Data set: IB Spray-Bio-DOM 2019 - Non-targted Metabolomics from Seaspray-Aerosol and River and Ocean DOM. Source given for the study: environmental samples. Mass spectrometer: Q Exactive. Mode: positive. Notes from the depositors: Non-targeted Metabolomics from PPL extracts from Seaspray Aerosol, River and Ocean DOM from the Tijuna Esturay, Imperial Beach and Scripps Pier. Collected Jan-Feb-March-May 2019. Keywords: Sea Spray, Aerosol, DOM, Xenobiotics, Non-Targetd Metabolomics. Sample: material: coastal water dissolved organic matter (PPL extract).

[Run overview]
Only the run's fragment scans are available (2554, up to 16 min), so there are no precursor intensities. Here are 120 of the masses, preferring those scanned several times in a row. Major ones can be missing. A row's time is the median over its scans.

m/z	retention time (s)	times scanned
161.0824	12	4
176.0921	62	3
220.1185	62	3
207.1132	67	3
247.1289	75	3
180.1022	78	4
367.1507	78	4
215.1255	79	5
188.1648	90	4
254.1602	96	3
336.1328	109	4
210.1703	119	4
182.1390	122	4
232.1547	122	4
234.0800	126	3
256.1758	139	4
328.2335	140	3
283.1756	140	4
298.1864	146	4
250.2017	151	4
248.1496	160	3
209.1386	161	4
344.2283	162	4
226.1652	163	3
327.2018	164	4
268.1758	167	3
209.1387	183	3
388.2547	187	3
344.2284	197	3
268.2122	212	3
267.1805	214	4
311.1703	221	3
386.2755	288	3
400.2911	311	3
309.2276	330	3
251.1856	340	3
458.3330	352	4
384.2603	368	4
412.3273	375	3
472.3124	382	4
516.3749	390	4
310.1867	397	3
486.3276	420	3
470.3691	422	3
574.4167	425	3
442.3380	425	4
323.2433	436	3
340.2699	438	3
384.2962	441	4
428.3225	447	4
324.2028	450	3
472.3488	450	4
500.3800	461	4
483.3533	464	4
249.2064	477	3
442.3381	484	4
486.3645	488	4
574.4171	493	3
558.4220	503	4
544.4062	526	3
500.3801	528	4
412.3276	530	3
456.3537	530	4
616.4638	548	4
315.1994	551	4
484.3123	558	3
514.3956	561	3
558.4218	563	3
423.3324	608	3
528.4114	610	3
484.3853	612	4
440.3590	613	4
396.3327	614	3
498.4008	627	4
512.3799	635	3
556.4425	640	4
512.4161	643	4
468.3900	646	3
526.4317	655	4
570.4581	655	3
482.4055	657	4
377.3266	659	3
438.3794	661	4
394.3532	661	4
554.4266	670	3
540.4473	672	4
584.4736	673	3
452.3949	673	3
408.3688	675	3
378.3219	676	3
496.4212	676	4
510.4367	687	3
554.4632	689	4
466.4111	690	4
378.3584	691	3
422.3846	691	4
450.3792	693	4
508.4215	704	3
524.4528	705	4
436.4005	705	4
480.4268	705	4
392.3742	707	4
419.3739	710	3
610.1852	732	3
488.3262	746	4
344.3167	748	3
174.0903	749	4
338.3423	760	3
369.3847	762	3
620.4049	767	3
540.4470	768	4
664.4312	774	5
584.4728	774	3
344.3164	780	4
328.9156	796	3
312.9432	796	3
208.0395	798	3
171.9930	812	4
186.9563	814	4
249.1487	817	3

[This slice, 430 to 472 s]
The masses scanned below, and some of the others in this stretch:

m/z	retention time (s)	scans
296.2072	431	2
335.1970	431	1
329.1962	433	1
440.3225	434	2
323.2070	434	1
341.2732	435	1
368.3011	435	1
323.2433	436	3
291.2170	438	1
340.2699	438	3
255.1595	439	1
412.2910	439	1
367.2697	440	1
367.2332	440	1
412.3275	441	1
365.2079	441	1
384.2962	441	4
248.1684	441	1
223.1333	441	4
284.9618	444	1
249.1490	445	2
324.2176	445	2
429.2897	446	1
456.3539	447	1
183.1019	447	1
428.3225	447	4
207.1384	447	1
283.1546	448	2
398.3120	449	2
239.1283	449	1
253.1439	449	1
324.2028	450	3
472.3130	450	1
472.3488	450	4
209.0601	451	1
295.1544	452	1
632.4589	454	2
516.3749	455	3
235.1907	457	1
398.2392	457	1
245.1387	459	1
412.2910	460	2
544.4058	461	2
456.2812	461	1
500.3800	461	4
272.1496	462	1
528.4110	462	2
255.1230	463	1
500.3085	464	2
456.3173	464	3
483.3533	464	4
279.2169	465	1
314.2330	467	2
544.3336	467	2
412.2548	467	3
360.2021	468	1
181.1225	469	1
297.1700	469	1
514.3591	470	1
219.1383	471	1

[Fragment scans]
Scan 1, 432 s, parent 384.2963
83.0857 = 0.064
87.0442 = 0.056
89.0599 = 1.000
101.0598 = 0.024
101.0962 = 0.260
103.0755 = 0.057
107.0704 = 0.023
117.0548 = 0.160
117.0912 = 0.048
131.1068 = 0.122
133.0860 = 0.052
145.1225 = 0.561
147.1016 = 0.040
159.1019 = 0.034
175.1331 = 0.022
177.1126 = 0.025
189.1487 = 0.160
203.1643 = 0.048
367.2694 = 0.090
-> Ion C18H42NO7+, likely [M+NH4]+ of C18H38O7; structure open. Likely class: Organooxygen compounds.
Peaks:
367.2694: C18H39O7+ (loss of NH3)
203.1643: C11H23O3+
189.1487: C10H21O3+
147.1016: C7H15O3+
145.1225: C8H17O2+
131.1068: C7H15O2+
117.0912: C6H13O2+
117.0548: C5H9O3+
103.0755: C5H11O2+
101.0962: C6H13O+
89.0599: C4H9O2+
87.0442: C4H7O2+
83.0857: C6H11+

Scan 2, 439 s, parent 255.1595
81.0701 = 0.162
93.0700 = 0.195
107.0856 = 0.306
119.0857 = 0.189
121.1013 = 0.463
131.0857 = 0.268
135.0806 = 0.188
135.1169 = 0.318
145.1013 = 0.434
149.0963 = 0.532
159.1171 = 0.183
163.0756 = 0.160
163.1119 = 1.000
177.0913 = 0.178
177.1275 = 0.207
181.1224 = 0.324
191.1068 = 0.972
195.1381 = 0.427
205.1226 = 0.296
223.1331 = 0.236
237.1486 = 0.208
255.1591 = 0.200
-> Composition C14H23O4+; not identified further.
Peaks:
255.1591: C14H23O4+ precursor
237.1486: C14H21O3+ (loss of H2O)
223.1331: C13H19O3+ (loss of CH4O)
205.1226: C13H17O2+
195.1381: C12H19O2+ (loss of C2H4O2)
191.1068: C12H15O2+
181.1224: C11H17O2+ (loss of C3H6O2)
177.1275: C12H17O+ (loss of C2H6O3)
177.0913: C11H13O2+
163.1119: C11H15O+ (loss of C3H8O3)
159.1171: C12H15+
149.0963: C10H13O+
145.1013: C11H13+
135.1169: C10H15+
135.0806: C9H11O+
131.0857: C10H11+
121.1013: C9H13+
119.0857: C9H11+
107.0856: C8H11+
93.0700: C7H9+
81.0701: C6H9+

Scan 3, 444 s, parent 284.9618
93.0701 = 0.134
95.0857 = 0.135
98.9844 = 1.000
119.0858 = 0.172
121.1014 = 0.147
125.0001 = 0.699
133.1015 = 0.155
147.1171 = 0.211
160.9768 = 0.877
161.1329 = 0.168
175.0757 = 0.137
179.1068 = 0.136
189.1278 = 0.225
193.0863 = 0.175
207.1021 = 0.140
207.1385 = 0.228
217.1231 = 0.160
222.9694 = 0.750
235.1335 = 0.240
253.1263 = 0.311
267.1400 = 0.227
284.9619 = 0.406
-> Tentatively Tris(2-chloroethyl) phosphate, O=P(OCCCl)(OCCCl)OCCCl or a related isomer (C6H12Cl3O4P, [M+H]+).

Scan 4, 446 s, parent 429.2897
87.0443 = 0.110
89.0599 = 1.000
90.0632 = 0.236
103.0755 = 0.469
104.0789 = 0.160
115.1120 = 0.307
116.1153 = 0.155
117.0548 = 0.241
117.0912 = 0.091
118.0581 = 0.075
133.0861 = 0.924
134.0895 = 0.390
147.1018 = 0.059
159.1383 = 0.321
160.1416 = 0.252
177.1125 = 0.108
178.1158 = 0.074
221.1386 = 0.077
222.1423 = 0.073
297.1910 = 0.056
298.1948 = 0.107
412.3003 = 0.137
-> Ion C19H42NO9+, likely [M+NH4]+ of C19H38O9; structure open. What was isolated is the M+1 isotope of that ion.

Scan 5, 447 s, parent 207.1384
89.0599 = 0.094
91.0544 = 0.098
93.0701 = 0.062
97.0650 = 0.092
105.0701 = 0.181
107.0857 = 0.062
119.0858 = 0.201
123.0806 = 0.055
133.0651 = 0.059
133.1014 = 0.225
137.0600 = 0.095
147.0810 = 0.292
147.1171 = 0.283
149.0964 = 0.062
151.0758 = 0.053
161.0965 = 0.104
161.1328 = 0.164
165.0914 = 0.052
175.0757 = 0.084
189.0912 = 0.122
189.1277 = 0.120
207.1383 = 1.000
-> Composition C13H19O2+; not identified further.
Peaks:
207.1383: C13H19O2+ precursor
189.1277: C13H17O+ (loss of H2O)
165.0914: C10H13O2+ (loss of C3H6)
161.1328: C12H17+ (loss of CH2O2)
161.0965: C11H13O+ (loss of C2H6O)
151.0758: C9H11O2+ (loss of C4H8)
149.0964: C10H13O+ (loss of C3H6O)
147.1171: C11H15+ (loss of C2H4O2)
147.0810: C10H11O+ (loss of C3H8O)
137.0600: C8H9O2+ (loss of C5H10)
133.0651: C9H9O+ (loss of C4H10O)
123.0806: C8H11O+ (loss of C5H8O)
119.0858: C9H11+ (loss of C4H8O2)
107.0857: C8H11+
105.0701: C8H9+
97.0650: C6H9O+
93.0701: C7H9+
91.0544: C7H7+

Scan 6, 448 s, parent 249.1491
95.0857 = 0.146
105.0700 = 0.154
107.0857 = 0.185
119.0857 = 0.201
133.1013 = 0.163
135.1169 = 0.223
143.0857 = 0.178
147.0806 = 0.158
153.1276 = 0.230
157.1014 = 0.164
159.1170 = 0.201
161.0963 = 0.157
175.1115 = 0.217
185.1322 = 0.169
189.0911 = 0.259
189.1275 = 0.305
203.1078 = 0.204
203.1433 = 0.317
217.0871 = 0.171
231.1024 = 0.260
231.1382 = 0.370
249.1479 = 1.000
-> Composition C15H21O3+; not identified further.
Peaks:
249.1479: C15H21O3+ precursor
231.1382: C15H19O2+ (loss of H2O)
203.1433: C14H19O+ (loss of CH2O2)
203.1078: C13H15O2+ (loss of C2H6O)
189.1275: C13H17O+ (loss of C2H4O2)
189.0911: C12H13O2+ (loss of C3H8O)
185.1322: C14H17+ (loss of CH2O2 + H2O)
175.1115: C12H15O+ (loss of C3H6O2)
161.0963: C11H13O+ (loss of C4H8O2)
159.1170: C12H15+ (loss of C3H6O3)
157.1014: C12H13+ (loss of C3H8O3)
153.1276: C10H17O+ (loss of C5H4O2)
147.0806: C10H11O+
143.0857: C11H11+
135.1169: C10H15+
119.0857: C9H11+
107.0857: C8H11+
105.0700: C8H9+
95.0857: C7H11+

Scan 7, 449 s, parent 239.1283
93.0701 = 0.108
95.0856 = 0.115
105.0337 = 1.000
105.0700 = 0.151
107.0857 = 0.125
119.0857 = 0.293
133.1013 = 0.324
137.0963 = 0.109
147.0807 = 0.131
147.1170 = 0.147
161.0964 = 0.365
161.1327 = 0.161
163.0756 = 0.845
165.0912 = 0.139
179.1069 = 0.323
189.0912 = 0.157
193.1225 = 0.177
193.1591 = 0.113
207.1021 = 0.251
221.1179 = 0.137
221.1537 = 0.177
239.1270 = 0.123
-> Ion C13H19O4+, likely [M+H]+ of C13H18O4; structure open. Likely class: Benzene and substituted derivatives.
Peaks:
239.1270: C13H19O4+ precursor
221.1179: C13H17O3+ (loss of H2O)
207.1021: C12H15O3+ (loss of CH4O)
193.1225: C12H17O2+ (loss of CH2O2)
189.0912: C12H13O2+
179.1069: C11H15O2+ (loss of C2H4O2)
165.0912: C10H13O2+ (loss of C3H6O2)
163.0756: C10H11O2+ (loss of C3H8O2)
161.1327: C12H17+ (loss of CH2O4)
161.0964: C11H13O+ (loss of C2H6O3)
147.1170: C11H15+ (loss of C2H4O4)
147.0807: C10H11O+ (loss of C3H8O3)
137.0963: C9H13O+
119.0857: C9H11+
107.0857: C8H11+
105.0700: C8H9+
105.0337: C7H5O+
95.0856: C7H11+
93.0701: C7H9+

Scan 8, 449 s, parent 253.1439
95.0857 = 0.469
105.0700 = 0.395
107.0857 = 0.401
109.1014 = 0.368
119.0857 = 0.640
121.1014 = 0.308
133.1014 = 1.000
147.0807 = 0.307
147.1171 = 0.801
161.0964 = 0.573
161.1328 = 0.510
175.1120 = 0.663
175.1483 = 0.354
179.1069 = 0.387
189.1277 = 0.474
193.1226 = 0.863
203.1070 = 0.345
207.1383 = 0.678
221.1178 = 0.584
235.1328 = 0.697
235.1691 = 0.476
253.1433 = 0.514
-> Ion C14H21O4+, likely [M+H]+ of C14H20O4; structure open.
Peaks:
253.1433: C14H21O4+ precursor
235.1328: C14H19O3+ (loss of H2O)
221.1178: C13H17O3+ (loss of CH4O)
207.1383: C13H19O2+ (loss of CH2O2)
203.1070: C13H15O2+
193.1226: C12H17O2+ (loss of C2H4O2)
189.1277: C13H17O+ (loss of CH2O2 + H2O)
179.1069: C11H15O2+ (loss of C3H6O2)
175.1483: C13H19+ (loss of CH2O4)
175.1120: C12H15O+ (loss of C2H6O3)
161.1328: C12H17+ (loss of C2H4O4)
161.0964: C11H13O+ (loss of C3H8O3)
147.1171: C11H15+
147.0807: C10H11O+
121.1014: C9H13+
119.0857: C9H11+
109.1014: C8H13+
107.0857: C8H11+
105.0700: C8H9+
95.0857: C7H11+

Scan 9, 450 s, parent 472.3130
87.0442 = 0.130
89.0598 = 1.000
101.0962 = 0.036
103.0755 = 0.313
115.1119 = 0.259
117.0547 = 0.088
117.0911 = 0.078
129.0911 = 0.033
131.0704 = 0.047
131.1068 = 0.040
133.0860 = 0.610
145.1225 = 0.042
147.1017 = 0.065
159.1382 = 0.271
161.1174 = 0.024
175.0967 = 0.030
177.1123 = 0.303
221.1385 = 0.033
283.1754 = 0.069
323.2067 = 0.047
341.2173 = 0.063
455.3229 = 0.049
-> Best ion formula, uncertain: C21H46NO10+. This ion alone may not settle the call.
Peaks:
341.2173: C15H33O8+
323.2067: C15H31O7+
283.1754: C12H27O7+
177.1123: C8H17O4+
159.1382: C9H19O2+
147.1017: C7H15O3+
145.1225: C8H17O2+
131.0704: C6H11O3+
117.0911: C6H13O2+
117.0547: C5H9O3+
115.1119: C7H15O+
103.0755: C5H11O2+
89.0598: C4H9O2+
87.0442: C4H7O2+

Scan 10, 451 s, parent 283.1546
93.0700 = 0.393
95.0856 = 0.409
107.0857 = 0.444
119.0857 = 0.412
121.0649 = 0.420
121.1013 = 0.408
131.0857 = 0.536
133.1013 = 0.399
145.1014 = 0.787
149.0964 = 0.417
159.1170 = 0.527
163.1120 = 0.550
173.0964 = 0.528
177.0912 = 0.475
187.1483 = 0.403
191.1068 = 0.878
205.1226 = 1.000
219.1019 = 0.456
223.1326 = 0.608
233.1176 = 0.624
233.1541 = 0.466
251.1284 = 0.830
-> Ion C15H23O5+, likely [M+H]+ of C15H22O5; structure open.
Peaks:
251.1284: C14H19O4+ (loss of CH4O)
233.1176: C14H17O3+
223.1326: C13H19O3+ (loss of C2H4O2)
219.1019: C13H15O3+
205.1226: C13H17O2+ (loss of C2H6O3)
191.1068: C12H15O2+ (loss of C3H8O3)
187.1483: C14H19+ (loss of CH4O5)
177.0912: C11H13O2+
173.0964: C12H13O+
163.1120: C11H15O+
159.1170: C12H15+
149.0964: C10H13O+
145.1014: C11H13+
131.0857: C10H11+
121.1013: C9H13+
121.0649: C8H9O+
119.0857: C9H11+
107.0857: C8H11+
95.0856: C7H11+
93.0700: C7H9+

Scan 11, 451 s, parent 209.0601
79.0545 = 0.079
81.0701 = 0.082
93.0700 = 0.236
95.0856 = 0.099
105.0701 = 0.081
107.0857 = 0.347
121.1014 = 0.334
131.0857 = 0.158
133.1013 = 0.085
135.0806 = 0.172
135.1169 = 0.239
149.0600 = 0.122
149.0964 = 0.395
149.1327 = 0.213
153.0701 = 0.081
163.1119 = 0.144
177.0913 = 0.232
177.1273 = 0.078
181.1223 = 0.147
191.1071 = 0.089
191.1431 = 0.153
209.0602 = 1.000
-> Best ion formula, uncertain: C14H9O2+. Much of the strong signal is not assigned to this ion.

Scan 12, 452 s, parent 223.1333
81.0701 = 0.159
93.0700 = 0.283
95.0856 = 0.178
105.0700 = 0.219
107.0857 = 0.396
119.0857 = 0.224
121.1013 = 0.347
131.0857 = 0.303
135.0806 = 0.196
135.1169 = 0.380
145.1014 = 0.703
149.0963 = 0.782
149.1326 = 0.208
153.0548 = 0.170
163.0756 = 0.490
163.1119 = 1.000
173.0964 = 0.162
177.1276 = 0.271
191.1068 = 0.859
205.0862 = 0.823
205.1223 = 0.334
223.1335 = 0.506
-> Composition C13H19O3+; not identified further.
Peaks:
223.1335: C13H19O3+ precursor
205.1223: C13H17O2+ (loss of H2O)
191.1068: C12H15O2+ (loss of CH4O)
177.1276: C12H17O+ (loss of CH2O2)
173.0964: C12H13O+
163.1119: C11H15O+ (loss of C2H4O2)
163.0756: C10H11O2+ (loss of C3H8O)
153.0548: C8H9O3+ (loss of C5H10)
149.1326: C11H17+ (loss of C2H2O3)
149.0963: C10H13O+ (loss of C3H6O2)
145.1014: C11H13+ (loss of C2H6O3)
135.1169: C10H15+ (loss of C3H4O3)
135.0806: C9H11O+ (loss of C4H8O2)
131.0857: C10H11+ (loss of C3H8O3)
121.1013: C9H13+
119.0857: C9H11+
107.0857: C8H11+
105.0700: C8H9+
95.0856: C7H11+
93.0700: C7H9+
81.0701: C6H9+

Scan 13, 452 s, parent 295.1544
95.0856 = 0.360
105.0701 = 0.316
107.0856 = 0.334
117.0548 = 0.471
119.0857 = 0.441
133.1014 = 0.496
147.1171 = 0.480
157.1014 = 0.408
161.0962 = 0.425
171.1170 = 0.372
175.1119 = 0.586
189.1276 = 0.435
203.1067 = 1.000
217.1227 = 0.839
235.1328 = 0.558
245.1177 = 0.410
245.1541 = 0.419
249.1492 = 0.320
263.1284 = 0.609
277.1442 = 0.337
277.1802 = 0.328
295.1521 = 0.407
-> Composition C16H23O5+; not identified further.
Peaks:
295.1521: C16H23O5+ precursor
277.1442: C16H21O4+ (loss of H2O)
263.1284: C15H19O4+ (loss of CH4O)
249.1492: C15H21O3+ (loss of CH2O2)
245.1177: C15H17O3+
235.1328: C14H19O3+ (loss of C2H4O2)
217.1227: C14H17O2+ (loss of C2H6O3)
203.1067: C13H15O2+ (loss of C3H8O3)
189.1276: C13H17O+
175.1119: C12H15O+
171.1170: C13H15+
161.0962: C11H13O+
157.1014: C12H13+
147.1171: C11H15+
119.0857: C9H11+
117.0548: C5H9O3+
107.0856: C8H11+
105.0701: C8H9+
95.0856: C7H11+

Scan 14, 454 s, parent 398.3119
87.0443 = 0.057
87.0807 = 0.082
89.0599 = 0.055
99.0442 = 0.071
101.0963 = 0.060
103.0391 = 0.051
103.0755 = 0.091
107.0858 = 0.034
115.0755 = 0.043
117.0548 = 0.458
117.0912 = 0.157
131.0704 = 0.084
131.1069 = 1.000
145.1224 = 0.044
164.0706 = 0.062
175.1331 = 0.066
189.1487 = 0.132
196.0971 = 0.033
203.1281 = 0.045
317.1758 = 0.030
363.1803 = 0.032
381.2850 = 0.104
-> Ion C19H44NO7+, likely [M+NH4]+ of C19H40O7; structure open.
Peaks:
381.2850: C19H41O7+ (loss of NH3)
203.1281: C10H19O4+
189.1487: C10H21O3+
175.1331: C9H19O3+
145.1224: C8H17O2+
131.1069: C7H15O2+
131.0704: C6H11O3+
117.0912: C6H13O2+
117.0548: C5H9O3+
115.0755: C6H11O2+
103.0755: C5H11O2+
103.0391: C4H7O3+
101.0963: C6H13O+
99.0442: C5H7O2+
89.0599: C4H9O2+
87.0807: C5H11O+
87.0443: C4H7O2+
Structure candidates for C19H40O7 [M+NH4]+, most likely first:
CCCCOCCOCCOCCOCCOCCOCCOCCC, p=0.24
not listed, p=0.76

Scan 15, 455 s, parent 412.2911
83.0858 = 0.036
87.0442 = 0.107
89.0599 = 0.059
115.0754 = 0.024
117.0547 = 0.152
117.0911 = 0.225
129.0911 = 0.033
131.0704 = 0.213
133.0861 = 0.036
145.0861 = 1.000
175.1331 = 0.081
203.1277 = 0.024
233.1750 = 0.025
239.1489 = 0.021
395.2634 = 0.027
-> Ion C19H42NO8+, likely [M+NH4]+ of C19H38O8; structure open.
Peaks:
175.1331: C9H19O3+
145.0861: C7H13O3+
131.0704: C6H11O3+
117.0911: C6H13O2+
117.0547: C5H9O3+
89.0599: C4H9O2+
87.0442: C4H7O2+
Structure candidates for C19H38O8 [M+NH4]+, most likely first:
CCCCOCCOCCOCCOCCOCCOCCC(=O)OCC, p=0.46
CCC(C)COCCOCCOCCOCCOCCOCCC(=O)OC, p=0.04
not listed, p=0.50

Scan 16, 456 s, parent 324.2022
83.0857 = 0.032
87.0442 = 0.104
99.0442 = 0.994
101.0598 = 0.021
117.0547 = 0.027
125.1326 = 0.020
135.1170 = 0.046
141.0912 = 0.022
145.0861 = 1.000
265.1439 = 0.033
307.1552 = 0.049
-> Ion C14H30NO7+, likely [M+NH4]+ of C14H26O7; structure open.
Peaks:
145.0861: C7H13O3+
135.1170: C10H15+
99.0442: C5H7O2+
87.0442: C4H7O2+

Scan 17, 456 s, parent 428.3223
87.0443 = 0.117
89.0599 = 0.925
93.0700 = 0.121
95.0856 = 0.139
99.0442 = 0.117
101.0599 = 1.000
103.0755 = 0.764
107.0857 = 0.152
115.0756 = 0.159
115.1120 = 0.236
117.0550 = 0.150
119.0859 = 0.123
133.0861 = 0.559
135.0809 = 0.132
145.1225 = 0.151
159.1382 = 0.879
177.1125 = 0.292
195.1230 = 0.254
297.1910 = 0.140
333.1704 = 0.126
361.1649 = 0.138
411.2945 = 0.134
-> Ion C20H46NO8+, likely [M+NH4]+ of C20H42O8; structure open. Likely class: Organooxygen compounds.
Peaks:
297.1910: C13H29O7+
195.1230: C8H19O5+
177.1125: C8H17O4+
159.1382: C9H19O2+
145.1225: C8H17O2+
135.0809: C9H11O+
119.0859: C9H11+
117.0550: C5H9O3+
115.1120: C7H15O+
115.0756: C6H11O2+
107.0857: C8H11+
103.0755: C5H11O2+
101.0599: C5H9O2+
99.0442: C5H7O2+
95.0856: C7H11+
93.0700: C7H9+
89.0599: C4H9O2+
87.0443: C4H7O2+
Structure candidates for C20H42O8 [M+NH4]+, most likely first:
CCC(C)COCCOCCOCCOCCOCCOCCOCCOC, p=0.07
CCCCCOCCOCCOCCOCCOCCOCCOCCOC, p=0.06
not listed, p=0.87

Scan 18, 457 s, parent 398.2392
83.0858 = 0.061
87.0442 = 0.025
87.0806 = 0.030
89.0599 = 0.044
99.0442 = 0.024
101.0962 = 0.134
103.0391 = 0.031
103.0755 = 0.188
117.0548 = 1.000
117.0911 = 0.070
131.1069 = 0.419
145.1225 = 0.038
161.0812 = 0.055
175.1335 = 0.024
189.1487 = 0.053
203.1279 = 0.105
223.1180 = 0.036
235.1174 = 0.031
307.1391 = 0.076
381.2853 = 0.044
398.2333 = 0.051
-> Ion C17H36NO9+, likely [M+NH4]+ of C17H32O9; structure open.
Peaks:
203.1279: C10H19O4+
189.1487: C10H21O3+
161.0812: C7H13O4+
131.1069: C7H15O2+
117.0911: C6H13O2+
117.0548: C5H9O3+
103.0755: C5H11O2+
101.0962: C6H13O+
89.0599: C4H9O2+
83.0858: C6H11+

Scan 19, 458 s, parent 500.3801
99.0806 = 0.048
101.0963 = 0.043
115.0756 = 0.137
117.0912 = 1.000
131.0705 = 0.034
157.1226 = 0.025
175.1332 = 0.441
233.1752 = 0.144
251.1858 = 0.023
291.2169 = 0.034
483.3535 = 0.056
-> [M+NH4]+ of C24H50O9, probably PPG (8), CC(O)COC(C)COC(C)COC(C)COC(C)COC(C)COC(C)COC(C)CO.
Peaks:
483.3535: C24H51O9+ (loss of NH3)
233.1752: C12H25O4+
175.1332: C9H19O3+
117.0912: C6H13O2+
115.0756: C6H11O2+
101.0963: C6H13O+
99.0806: C6H11O+
Structure candidates for C24H50O9 [M+NH4]+, most likely first:
PPG (8), CC(O)COC(C)COC(C)COC(C)COC(C)COC(C)COC(C)COC(C)CO, p=0.77
OCCCOCCCOCCCOCCCOCCCOCCCOCCCOCCCO, p=0.05
CC(O)COC(C)COC(C)COC(C)COCC(C)OCC(C)OCC(C)OCC(C)O, p=0.04
not listed, p=0.14

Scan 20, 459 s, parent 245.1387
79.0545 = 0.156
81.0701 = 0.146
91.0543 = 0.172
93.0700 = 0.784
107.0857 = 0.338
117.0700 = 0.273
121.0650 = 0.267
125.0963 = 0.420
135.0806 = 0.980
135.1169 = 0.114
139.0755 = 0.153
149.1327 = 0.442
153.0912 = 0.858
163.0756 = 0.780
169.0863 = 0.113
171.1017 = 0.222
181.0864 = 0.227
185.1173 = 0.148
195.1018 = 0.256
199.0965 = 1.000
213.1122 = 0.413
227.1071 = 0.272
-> Ion C12H21O5+, likely [M+H]+ of C12H20O5; structure open.
Peaks:
213.1122: C11H17O4+ (loss of CH4O)
199.0965: C10H15O4+ (loss of C2H6O)
195.1018: C11H15O3+
185.1173: C10H17O3+ (loss of C2H4O2)
181.0864: C10H13O3+
171.1017: C9H15O3+ (loss of C3H6O2)
169.0863: C9H13O3+ (loss of C3H8O2)
163.0756: C10H11O2+
153.0912: C9H13O2+ (loss of C3H8O3)
149.1327: C11H17+ (loss of CH4O5)
139.0755: C8H11O2+
135.1169: C10H15+
135.0806: C9H11O+
125.0963: C8H13O+
121.0650: C8H9O+
117.0700: C9H9+
107.0857: C8H11+
93.0700: C7H9+
91.0543: C7H7+
81.0701: C6H9+
79.0545: C6H7+

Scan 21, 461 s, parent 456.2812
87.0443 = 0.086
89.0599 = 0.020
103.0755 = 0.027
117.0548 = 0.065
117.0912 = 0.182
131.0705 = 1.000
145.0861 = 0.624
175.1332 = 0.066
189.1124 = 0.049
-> Ion C20H42NO10+, likely [M+NH4]+ of C20H38O10; structure open.
Peaks:
189.1124: C9H17O4+
175.1332: C9H19O3+
145.0861: C7H13O3+
131.0705: C6H11O3+
117.0912: C6H13O2+
117.0548: C5H9O3+
87.0443: C4H7O2+

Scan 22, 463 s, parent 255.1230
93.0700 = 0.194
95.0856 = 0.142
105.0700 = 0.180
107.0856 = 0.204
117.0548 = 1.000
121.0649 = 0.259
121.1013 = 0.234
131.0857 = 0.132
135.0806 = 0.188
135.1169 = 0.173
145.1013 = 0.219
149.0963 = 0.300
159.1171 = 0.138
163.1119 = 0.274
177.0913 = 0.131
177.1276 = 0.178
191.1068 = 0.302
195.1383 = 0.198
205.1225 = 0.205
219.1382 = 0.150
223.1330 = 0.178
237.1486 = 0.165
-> Composition C13H19O5+; not identified further.
Peaks:
191.1068: C12H15O2+ (loss of CH2O2 + H2O)
177.1276: C12H17O+ (loss of CH2O4)
177.0913: C11H13O2+ (loss of C2H6O3)
163.1119: C11H15O+ (loss of C2H4O4)
159.1171: C12H15+ (loss of CH4O5)
149.0963: C10H13O+
145.1013: C11H13+
135.1169: C10H15+
135.0806: C9H11O+
131.0857: C10H11+
121.1013: C9H13+
121.0649: C8H9O+
117.0548: C5H9O3+
107.0856: C8H11+
105.0700: C8H9+
95.0856: C7H11+
93.0700: C7H9+

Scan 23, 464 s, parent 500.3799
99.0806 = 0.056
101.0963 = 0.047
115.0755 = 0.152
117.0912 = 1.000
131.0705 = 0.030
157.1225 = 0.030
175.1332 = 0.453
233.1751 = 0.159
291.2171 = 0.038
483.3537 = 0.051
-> [M+NH4]+ of C24H50O9, probably PPG (8), CC(O)COC(C)COC(C)COC(C)COC(C)COC(C)COC(C)COC(C)CO.
Peaks:
483.3537: C24H51O9+ (loss of NH3)
233.1751: C12H25O4+
175.1332: C9H19O3+
117.0912: C6H13O2+
115.0755: C6H11O2+
101.0963: C6H13O+
99.0806: C6H11O+
Structure candidates for C24H50O9 [M+NH4]+, most likely first:
PPG (8), CC(O)COC(C)COC(C)COC(C)COC(C)COC(C)COC(C)COC(C)CO, p=0.77
OCCCOCCCOCCCOCCCOCCCOCCCOCCCOCCCO, p=0.05
CC(O)COC(C)COC(C)COC(C)COCC(C)OCC(C)OCC(C)OCC(C)O, p=0.04
not listed, p=0.14

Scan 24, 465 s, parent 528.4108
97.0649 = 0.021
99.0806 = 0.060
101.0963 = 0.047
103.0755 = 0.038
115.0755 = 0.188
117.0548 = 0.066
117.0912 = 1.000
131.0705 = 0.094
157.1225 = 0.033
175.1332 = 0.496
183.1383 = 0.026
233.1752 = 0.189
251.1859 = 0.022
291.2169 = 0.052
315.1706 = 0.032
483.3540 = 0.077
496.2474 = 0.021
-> Ion C26H58NO9+, likely [M+NH4]+ of C26H54O9; structure open.
Peaks:
483.3540: C24H51O9+ (loss of C2H7N)
233.1752: C12H25O4+
175.1332: C9H19O3+
131.0705: C6H11O3+
117.0912: C6H13O2+
117.0548: C5H9O3+
115.0755: C6H11O2+
101.0963: C6H13O+
99.0806: C6H11O+
Structure candidates for C26H54O9 [M+NH4]+, most likely first:
CCOCC(C)OCC(C)OCC(C)OCC(C)OCC(C)OCC(C)OCC(C)OCC(C)O, p=0.24
CCOC(C)COC(C)COC(C)COC(C)COC(C)COC(C)COC(C)COC(C)CO, p=0.15
not listed, p=0.61

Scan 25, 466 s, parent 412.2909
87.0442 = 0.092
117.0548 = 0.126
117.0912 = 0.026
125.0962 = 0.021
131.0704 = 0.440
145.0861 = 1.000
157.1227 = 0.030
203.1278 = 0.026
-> Ion C19H42NO8+, likely [M+NH4]+ of C19H38O8; structure open.
Peaks:
145.0861: C7H13O3+
131.0704: C6H11O3+
117.0548: C5H9O3+
87.0442: C4H7O2+
Structure candidates for C19H38O8 [M+NH4]+, most likely first:
CCCCOCCOCCOCCOCCOCCOCCC(=O)OCC, p=0.46
CCC(C)COCCOCCOCCOCCOCCOCCC(=O)OC, p=0.04
not listed, p=0.50

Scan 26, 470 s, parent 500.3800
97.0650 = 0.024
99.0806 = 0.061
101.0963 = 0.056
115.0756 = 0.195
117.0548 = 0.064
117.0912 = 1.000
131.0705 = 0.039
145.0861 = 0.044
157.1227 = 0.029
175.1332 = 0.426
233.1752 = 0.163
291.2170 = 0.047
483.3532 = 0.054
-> [M+NH4]+ of C24H50O9, probably PPG (8), CC(O)COC(C)COC(C)COC(C)COC(C)COC(C)COC(C)COC(C)CO.
Peaks:
483.3532: C24H51O9+ (loss of NH3)
233.1752: C12H25O4+
175.1332: C9H19O3+
145.0861: C7H13O3+
117.0912: C6H13O2+
117.0548: C5H9O3+
115.0756: C6H11O2+
101.0963: C6H13O+
99.0806: C6H11O+
Structure candidates for C24H50O9 [M+NH4]+, most likely first:
PPG (8), CC(O)COC(C)COC(C)COC(C)COC(C)COC(C)COC(C)COC(C)CO, p=0.77
OCCCOCCCOCCCOCCCOCCCOCCCOCCCOCCCO, p=0.05
CC(O)COC(C)COC(C)COC(C)COCC(C)OCC(C)OCC(C)OCC(C)O, p=0.04
not listed, p=0.14

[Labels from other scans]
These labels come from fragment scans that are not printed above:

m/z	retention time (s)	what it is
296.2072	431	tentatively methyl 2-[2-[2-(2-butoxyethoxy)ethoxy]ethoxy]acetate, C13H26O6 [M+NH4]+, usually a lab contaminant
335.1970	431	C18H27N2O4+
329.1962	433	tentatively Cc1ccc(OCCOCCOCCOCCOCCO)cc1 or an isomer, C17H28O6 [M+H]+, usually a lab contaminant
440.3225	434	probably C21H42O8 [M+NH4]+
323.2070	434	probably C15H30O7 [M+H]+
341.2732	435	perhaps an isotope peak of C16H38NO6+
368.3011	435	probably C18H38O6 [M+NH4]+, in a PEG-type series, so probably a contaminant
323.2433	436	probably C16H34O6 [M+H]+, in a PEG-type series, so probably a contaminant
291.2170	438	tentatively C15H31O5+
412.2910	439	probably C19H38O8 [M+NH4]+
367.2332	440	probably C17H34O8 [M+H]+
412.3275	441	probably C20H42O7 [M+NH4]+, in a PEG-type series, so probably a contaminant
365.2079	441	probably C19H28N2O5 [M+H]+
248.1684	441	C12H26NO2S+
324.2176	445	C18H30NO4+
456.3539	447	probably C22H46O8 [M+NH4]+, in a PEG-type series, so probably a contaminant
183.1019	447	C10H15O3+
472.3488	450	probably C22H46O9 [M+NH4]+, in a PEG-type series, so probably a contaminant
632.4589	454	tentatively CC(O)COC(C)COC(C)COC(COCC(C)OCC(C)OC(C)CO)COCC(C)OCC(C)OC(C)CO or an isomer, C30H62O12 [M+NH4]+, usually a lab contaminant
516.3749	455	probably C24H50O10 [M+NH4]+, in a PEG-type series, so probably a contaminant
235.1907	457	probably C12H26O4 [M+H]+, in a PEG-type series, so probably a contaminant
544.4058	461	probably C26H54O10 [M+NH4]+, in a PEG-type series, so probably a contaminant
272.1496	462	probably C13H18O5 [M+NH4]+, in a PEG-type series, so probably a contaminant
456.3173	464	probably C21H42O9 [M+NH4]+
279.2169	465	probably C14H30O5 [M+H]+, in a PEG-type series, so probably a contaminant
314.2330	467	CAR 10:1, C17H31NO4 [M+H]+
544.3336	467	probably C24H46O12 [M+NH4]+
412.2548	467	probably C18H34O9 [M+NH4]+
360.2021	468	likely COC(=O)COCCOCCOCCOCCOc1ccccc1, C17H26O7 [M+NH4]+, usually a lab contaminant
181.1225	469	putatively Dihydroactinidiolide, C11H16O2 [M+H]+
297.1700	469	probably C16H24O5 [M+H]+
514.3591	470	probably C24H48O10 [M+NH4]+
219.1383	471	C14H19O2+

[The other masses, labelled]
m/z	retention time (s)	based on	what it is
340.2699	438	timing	probably [M+NH4]+ of the molecule that gives 323.2433 (C16H34O6), in a PEG-type series, so probably a contaminant
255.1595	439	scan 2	C14H23O4+
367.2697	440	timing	probably [M+H]+ of the molecule that gives 384.2962 (C18H38O7), in a PEG-type series, so probably a contaminant
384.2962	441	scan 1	probably C18H38O7 [M+NH4]+, in a PEG-type series, so probably a contaminant
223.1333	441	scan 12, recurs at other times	C13H19O3+ (perhaps background, or a peak's tail)
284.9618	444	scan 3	tentatively Tris(2-chloroethyl) phosphate or an isomer, C6H12Cl3O4P [M+H]+, usually a lab contaminant
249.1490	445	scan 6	C15H21O3+
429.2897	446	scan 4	perhaps an isotope peak of C19H42NO9+
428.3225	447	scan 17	probably C20H42O8 [M+NH4]+, in a PEG-type series, so probably a contaminant
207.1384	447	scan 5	C13H19O2+
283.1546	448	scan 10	probably C15H22O5 [M+H]+
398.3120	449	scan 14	probably C19H40O7 [M+NH4]+, in a PEG-type series, so probably a contaminant
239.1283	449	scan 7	probably C13H18O4 [M+H]+
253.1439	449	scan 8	probably C14H20O4 [M+H]+
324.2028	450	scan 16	probably C14H26O7 [M+NH4]+
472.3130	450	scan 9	tentatively C21H46NO10+, in a PEG-type series, so probably a contaminant
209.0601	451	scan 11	tentatively C14H9O2+ (the spectrum may be mixed)
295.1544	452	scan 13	C16H23O5+
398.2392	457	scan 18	probably C17H32O9 [M+NH4]+
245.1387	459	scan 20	probably C12H20O5 [M+H]+
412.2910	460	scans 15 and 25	probably C19H38O8 [M+NH4]+
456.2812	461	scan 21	probably C20H38O10 [M+NH4]+
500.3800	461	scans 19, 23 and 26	likely PPG (8), C24H50O9 [M+NH4]+, usually a lab contaminant
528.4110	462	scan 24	probably C26H54O9 [M+NH4]+
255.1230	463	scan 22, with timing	probably [M+H]+ of the molecule that gives 272.1496 (C13H18O5), in a PEG-type series, so probably a contaminant
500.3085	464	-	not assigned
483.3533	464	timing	probably [M+H]+ of the molecule that gives 500.3800 (likely PPG (8)), usually a lab contaminant

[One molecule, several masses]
- At 436 s, 2 masses probably come from one molecule, C16H34O6, in a PEG-type series, so probably a contaminant: 323.2433 [M+H]+ and 340.2699 [M+NH4]+.
- At 441 s, 2 masses probably come from one molecule, C18H38O7, in a PEG-type series, so probably a contaminant: 384.2962 [M+NH4]+ and 367.2697 [M+H]+.
- At 461 s, 2 masses probably come from one molecule, likely PPG (8) (C24H50O9), usually a lab contaminant: 500.3800 [M+NH4]+ and 483.3533 [M+H]+.
- At 462 s, 2 masses probably come from one molecule, C13H18O5, in a PEG-type series, so probably a contaminant: 272.1496 [M+NH4]+ and 255.1230 [M+H]+.